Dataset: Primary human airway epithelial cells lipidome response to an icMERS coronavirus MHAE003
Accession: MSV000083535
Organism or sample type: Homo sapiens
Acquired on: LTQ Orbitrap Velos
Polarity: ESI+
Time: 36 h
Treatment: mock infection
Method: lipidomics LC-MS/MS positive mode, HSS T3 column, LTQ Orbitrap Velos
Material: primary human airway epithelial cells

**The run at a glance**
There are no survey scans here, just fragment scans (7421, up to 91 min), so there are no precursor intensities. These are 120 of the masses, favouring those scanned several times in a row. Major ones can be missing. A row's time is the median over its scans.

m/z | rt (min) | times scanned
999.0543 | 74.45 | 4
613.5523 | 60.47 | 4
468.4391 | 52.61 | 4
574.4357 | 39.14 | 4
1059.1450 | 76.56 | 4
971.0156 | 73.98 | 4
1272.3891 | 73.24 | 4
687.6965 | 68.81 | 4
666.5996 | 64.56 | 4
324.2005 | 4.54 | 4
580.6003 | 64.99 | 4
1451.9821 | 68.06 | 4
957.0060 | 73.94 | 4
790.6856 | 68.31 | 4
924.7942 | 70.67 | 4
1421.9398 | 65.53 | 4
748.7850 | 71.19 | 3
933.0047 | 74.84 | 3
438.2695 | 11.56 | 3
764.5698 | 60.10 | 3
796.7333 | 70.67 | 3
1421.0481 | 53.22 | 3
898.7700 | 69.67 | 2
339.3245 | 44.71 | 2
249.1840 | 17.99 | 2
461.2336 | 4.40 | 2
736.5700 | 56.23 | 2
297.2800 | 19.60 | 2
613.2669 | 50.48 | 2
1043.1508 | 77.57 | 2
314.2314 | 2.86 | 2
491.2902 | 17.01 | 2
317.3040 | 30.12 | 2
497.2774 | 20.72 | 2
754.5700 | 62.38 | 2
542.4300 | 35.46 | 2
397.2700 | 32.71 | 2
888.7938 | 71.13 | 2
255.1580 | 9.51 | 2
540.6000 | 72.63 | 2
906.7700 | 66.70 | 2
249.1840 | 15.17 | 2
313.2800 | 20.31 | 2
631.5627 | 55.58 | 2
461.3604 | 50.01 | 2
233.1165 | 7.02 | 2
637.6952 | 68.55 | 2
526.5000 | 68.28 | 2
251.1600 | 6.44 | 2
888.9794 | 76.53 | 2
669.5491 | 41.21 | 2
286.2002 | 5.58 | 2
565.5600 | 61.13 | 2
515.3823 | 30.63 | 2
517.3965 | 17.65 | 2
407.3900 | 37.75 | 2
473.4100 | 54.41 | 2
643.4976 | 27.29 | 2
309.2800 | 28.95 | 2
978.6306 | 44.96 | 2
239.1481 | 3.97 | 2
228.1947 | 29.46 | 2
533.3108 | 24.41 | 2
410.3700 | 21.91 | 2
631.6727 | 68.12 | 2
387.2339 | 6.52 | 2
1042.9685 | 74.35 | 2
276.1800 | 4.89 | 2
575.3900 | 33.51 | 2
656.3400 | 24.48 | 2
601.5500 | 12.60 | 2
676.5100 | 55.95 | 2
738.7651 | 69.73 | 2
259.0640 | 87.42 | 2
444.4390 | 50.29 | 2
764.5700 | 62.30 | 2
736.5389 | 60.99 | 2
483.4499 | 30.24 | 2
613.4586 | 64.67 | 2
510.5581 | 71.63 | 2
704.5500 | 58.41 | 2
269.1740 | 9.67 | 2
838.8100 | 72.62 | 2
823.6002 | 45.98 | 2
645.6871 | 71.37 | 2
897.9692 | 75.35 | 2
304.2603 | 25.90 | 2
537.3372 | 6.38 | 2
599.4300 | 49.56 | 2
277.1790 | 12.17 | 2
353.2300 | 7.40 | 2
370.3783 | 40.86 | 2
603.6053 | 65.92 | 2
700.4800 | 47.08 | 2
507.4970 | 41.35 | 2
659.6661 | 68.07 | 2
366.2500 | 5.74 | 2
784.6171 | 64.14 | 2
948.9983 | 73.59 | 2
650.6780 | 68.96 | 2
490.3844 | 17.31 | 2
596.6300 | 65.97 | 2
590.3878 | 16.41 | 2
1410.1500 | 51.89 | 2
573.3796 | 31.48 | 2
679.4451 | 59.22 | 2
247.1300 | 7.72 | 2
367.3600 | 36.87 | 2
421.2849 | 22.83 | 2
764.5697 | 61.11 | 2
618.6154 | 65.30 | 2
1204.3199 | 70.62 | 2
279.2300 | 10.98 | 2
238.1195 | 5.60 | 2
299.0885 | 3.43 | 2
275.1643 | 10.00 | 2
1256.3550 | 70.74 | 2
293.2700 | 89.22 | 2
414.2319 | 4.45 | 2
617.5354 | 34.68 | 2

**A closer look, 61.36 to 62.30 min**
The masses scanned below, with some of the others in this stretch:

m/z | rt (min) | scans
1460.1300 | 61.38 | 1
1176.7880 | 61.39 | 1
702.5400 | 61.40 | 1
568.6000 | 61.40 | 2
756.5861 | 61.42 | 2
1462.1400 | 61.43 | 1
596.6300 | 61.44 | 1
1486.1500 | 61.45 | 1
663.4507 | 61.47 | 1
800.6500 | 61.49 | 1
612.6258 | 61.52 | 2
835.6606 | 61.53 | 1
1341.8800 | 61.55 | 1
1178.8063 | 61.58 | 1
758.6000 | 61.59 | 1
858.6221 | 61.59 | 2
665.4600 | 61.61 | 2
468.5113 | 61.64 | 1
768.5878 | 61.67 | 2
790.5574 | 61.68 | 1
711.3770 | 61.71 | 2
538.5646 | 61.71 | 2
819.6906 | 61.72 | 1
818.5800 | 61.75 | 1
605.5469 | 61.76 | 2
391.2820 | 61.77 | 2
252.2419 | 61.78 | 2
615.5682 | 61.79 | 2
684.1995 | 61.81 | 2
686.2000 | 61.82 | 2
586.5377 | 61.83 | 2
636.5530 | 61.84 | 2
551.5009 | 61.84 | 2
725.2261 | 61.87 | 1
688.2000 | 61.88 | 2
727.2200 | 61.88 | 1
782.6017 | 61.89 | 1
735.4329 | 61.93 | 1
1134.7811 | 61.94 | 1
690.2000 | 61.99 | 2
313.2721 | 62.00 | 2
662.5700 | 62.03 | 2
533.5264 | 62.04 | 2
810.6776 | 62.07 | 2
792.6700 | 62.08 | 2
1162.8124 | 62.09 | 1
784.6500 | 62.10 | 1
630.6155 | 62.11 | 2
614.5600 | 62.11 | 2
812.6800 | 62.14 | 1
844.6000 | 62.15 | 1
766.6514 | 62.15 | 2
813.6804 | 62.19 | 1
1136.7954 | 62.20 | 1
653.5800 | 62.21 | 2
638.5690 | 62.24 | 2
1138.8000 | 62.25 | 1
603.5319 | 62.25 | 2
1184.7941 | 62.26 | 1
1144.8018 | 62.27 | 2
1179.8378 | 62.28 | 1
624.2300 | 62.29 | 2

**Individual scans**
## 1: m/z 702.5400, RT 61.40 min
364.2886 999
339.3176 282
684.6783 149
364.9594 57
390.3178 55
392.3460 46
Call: Tentative composition C39H77NO7P+.

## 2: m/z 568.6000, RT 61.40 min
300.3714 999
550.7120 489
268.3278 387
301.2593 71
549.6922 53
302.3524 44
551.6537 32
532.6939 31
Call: Tentative composition C37H78NO2+. This scan alone may not settle the call.

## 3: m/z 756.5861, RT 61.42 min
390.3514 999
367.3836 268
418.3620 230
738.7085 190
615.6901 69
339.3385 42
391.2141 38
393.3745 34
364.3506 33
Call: Composition C43H83NO7P+; not identified further. This scan alone may not settle the call.

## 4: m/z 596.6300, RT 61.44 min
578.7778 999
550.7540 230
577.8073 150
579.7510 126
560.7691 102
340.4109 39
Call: Tentative composition C39H82NO2+.

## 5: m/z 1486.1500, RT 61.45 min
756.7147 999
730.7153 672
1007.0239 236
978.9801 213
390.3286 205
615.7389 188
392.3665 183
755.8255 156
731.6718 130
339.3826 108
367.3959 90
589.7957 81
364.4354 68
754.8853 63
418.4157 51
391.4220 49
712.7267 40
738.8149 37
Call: Tentative composition C82H164N2NaO14P2+. Another ion of the same compound would help confirm this. Much of the strong signal is not assigned to this ion.

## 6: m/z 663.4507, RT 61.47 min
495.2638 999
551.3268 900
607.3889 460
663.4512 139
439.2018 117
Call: Likely Tris(2,4-di-tert-butylphenyl)phosphate, CC(C)(C)c1ccc(OP(=O)(Oc2ccc(C(C)(C)C)cc2C(C)(C)C)Oc2ccc(C(C)(C)C)cc2C(C)(C)C)c(C(C)(C)C)c1 (C42H63O4P, [M+H]+). Likely class: Organic phosphoric acids and derivatives.
Assigned peaks:
663.4512: C42H64O4P+ precursor
607.3889: C38H56O4P+ loss of C4H8
551.3268: C34H48O4P+ loss of C8H16
495.2638: C30H40O4P+ loss of C12H24
439.2018: C26H32O4P+
Candidates for C42H63O4P [M+H]+, with the chance of each:
Tris(2,4-di-tert-butylphenyl)phosphate, CC(C)(C)c1ccc(OP(=O)(Oc2ccc(C(C)(C)C)cc2C(C)(C)C)Oc2ccc(C(C)(C)C)cc2C(C)(C)C)c(C(C)(C)C)c1 (80%)
tris(3,5-ditert-butylphenyl) phosphate, CC(C)(C)c1cc(OP(=O)(Oc2cc(C(C)(C)C)cc(C(C)(C)C)c2)Oc2cc(C(C)(C)C)cc(C(C)(C)C)c2)cc(C(C)(C)C)c1 (4%)
none of these (16%)

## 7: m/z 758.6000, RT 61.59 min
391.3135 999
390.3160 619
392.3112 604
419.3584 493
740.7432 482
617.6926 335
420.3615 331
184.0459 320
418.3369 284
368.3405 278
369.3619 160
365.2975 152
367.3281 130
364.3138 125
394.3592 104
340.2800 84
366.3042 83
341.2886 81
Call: Tentative composition C43H85NO7P+.
Assigned peaks:
420.3615: C23H51NO3P+
390.3160: C28H40N+

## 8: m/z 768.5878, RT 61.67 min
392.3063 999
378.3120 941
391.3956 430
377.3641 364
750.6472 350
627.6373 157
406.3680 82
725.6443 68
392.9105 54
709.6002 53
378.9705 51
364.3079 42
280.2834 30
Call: A weak lead: PC 36:2, C44H84NO8P, [M+H-H2O]+.
Assigned peaks:
406.3680: C26H48NO2+

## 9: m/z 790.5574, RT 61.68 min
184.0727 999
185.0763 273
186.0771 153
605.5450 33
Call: Likely formula C42H80NO10P ([M+H]+, ion C42H81NO10P+). Likely class: Glycerophospholipids.
Assigned peaks:
184.0727: C5H15NO4P+

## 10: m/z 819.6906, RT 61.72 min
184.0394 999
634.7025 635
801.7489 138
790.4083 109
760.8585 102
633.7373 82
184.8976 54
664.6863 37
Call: Tentative composition C46H96N2O7P+. This scan alone may not settle the call.

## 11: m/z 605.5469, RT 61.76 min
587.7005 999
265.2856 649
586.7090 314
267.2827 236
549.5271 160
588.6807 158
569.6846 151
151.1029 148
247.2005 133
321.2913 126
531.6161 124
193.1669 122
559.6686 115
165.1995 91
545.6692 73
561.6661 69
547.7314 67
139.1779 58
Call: Composition C39H73O4+; not identified further. This scan alone may not settle the call.

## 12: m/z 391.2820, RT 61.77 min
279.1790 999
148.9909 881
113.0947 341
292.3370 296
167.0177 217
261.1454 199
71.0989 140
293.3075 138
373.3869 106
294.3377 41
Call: Tentative composition C24H39O4+. This scan alone may not settle the call. Much of the strong signal is not assigned to this ion.

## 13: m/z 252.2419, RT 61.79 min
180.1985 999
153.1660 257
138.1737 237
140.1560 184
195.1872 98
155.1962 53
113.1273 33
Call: Composition C15H30N3+; not identified further. This scan alone may not settle the call. Much of the strong signal is not assigned to this ion.

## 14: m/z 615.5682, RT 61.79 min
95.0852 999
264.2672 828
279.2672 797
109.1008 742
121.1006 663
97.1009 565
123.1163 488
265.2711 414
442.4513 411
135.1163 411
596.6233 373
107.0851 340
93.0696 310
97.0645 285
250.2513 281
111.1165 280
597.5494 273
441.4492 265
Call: Tentative composition C41H75O3+.
Assigned peaks:
442.4513: C32H58+•
279.2672: C19H35O+
135.1163: C10H15+
123.1163: C9H15+
121.1006: C9H13+
111.1165: C8H15+
109.1008: C8H13+
107.0851: C8H11+
97.1009: C7H13+
97.0645: C6H9O+
95.0852: C7H11+
93.0696: C7H9+
Candidates for C41H74O3 [M+H]+, with the chance of each:
CCCCCC=CCC=CCCCCCCCCC1(CCCCCCCCC=CCC=CCCCCC)OCC(CCO)O1 (38%)
none of these (62%)

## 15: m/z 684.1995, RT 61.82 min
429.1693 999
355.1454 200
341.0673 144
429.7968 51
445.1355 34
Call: Likely siloxane background ion. This scan alone may not settle the call.

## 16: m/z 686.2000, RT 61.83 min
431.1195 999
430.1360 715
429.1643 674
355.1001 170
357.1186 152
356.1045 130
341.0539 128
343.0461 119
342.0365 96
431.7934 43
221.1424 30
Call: Likely siloxane background ion. This scan alone may not settle the call.

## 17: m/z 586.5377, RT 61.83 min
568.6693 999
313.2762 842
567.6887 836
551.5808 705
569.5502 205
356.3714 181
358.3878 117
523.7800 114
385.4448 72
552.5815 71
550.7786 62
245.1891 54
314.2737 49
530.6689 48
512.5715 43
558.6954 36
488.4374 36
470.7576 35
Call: Tentative composition C35H72NO5+.

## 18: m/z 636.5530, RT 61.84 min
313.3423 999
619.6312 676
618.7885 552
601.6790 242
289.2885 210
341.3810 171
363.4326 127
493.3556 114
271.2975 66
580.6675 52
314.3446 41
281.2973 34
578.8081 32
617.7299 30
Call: Tentative composition C39H74NO5+. Much of the strong signal is not assigned to this ion.

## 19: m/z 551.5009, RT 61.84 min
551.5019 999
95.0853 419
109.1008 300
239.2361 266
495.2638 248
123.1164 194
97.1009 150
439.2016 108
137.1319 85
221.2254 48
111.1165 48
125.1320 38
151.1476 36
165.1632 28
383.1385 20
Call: Composition C35H67O4+; not identified further. Likely class: Glycerolipids.
Assigned peaks:
551.5019: C35H67O4+ precursor
239.2361: C16H31O+
221.2254: C16H29+
165.1632: C12H21+
151.1476: C11H19+
137.1319: C10H17+
125.1320: C9H17+
123.1164: C9H15+
111.1165: C8H15+
109.1008: C8H13+
97.1009: C7H13+
95.0853: C7H11+

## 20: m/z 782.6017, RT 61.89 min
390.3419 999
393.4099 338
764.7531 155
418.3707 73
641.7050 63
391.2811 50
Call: A weak lead: PE 40:2, C45H86NO8P, [M+H-H2O]+.
Assigned peaks:
393.4099: C27H53O+
391.2811: C24H39O4+

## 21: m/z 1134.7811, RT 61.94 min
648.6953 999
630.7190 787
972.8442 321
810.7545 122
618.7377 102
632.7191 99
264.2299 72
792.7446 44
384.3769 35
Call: Composition C60H112NO18+; not identified further. This scan alone may not settle the call.

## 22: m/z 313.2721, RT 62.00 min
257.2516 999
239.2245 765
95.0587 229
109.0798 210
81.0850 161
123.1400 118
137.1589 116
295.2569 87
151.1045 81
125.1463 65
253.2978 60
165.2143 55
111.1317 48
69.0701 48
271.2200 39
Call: Tentative composition C19H37O3+. Much of the strong signal is not assigned to this ion.

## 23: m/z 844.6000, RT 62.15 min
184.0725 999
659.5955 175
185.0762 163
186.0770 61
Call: Likely formula C46H86NO10P ([M+H]+, ion C46H87NO10P+). Likely class: Glycerophospholipids.
Assigned peaks:
659.5955: C43H79O4+ loss of C3H8NO6P
184.0725: C5H15NO4P+

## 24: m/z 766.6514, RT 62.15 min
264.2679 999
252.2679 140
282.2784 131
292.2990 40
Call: Likely formula C46H89NO8 ([M+H-H2O]+, ion C46H88NO7+). Likely class: Sphingolipids.
Assigned peaks:
292.2990: C20H38N+
282.2784: C18H36NO+
264.2679: C18H34N+
252.2679: C17H34N+

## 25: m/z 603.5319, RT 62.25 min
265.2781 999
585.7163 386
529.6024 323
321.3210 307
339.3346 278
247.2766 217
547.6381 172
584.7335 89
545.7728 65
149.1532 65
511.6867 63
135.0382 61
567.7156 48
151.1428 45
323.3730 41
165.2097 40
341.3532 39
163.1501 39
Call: Tentative composition C39H71O4+. Much of the strong signal is not assigned to this ion.

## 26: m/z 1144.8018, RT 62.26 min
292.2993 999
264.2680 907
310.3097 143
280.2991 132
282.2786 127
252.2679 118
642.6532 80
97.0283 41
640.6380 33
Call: Tentative composition C62H114NO17+.
Assigned peaks:
642.6532: C44H84NO+
310.3097: C20H40NO+
292.2993: C20H38N+
282.2786: C18H36NO+
280.2991: C19H38N+
264.2680: C18H34N+
252.2679: C17H34N+
97.0283: C5H5O2+

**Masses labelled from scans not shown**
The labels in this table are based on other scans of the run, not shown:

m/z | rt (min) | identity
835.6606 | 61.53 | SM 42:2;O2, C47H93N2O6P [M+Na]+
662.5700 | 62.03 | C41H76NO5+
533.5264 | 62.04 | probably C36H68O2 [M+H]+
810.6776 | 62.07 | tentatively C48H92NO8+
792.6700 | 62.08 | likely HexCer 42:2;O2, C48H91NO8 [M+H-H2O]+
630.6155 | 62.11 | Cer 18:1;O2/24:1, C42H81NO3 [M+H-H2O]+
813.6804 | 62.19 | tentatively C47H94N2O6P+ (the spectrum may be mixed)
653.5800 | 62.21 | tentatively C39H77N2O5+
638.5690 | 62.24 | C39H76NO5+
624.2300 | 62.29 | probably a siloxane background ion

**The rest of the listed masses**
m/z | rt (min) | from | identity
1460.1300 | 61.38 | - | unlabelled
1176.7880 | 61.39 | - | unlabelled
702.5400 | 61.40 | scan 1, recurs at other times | tentatively C39H77NO7P+ (perhaps background, or a peak's tail)
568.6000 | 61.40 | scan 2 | tentatively C37H78NO2+
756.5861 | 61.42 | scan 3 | probably C43H83NO7P+
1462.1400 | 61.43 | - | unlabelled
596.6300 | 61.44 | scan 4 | tentatively C39H82NO2+
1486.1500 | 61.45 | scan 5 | tentatively C82H164N2NaO14P2+ (the spectrum may be mixed)
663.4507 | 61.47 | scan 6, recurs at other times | likely Tris(2,4-di-tert-butylphenyl)phosphate, C42H63O4P [M+H]+, usually a lab contaminant (perhaps background, or a peak's tail)
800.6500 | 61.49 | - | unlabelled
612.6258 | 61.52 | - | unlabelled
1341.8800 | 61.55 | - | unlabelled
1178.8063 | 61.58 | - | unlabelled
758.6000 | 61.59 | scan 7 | tentatively C43H85NO7P+
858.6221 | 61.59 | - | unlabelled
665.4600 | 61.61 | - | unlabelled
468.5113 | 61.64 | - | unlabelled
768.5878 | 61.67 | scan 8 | tentatively PC 36:2, C44H84NO8P [M+H-H2O]+
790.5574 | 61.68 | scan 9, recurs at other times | probably C42H80NO10P [M+H]+ (perhaps background, or a peak's tail)
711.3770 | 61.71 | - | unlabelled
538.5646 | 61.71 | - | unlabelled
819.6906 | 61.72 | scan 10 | tentatively C46H96N2O7P+
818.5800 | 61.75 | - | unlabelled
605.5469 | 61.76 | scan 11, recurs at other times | probably C39H73O4+ (perhaps background, or a peak's tail)
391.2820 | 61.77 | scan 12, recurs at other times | tentatively C24H39O4+ (the spectrum may be mixed) (perhaps background, or a peak's tail)
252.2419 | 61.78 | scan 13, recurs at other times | probably C15H30N3+ (the spectrum may be mixed) (perhaps background, or a peak's tail)
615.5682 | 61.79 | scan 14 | tentatively C41H75O3+
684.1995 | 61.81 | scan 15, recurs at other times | probably a siloxane background ion (perhaps background, or a peak's tail)
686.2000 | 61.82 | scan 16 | probably a siloxane background ion
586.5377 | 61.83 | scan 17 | tentatively C35H72NO5+
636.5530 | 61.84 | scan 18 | tentatively C39H74NO5+ (the spectrum may be mixed)
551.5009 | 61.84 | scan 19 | C35H67O4+
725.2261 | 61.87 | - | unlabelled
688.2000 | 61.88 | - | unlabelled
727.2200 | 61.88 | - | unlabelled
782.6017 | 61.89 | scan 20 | tentatively PE 40:2, C45H86NO8P [M+H-H2O]+
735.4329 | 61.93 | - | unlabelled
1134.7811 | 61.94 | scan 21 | probably C60H112NO18+
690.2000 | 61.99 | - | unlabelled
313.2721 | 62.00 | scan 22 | tentatively C19H37O3+ (the spectrum may be mixed)
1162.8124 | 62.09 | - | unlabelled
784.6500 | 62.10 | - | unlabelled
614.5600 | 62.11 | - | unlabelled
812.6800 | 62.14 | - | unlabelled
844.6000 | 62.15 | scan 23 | probably C46H86NO10P [M+H]+
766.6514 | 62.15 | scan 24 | probably C46H89NO8 [M+H-H2O]+
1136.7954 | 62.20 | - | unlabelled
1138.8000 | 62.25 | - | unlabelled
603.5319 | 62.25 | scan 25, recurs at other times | tentatively C39H71O4+ (the spectrum may be mixed) (perhaps background, or a peak's tail)
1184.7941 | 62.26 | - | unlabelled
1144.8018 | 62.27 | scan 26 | tentatively C62H114NO17+
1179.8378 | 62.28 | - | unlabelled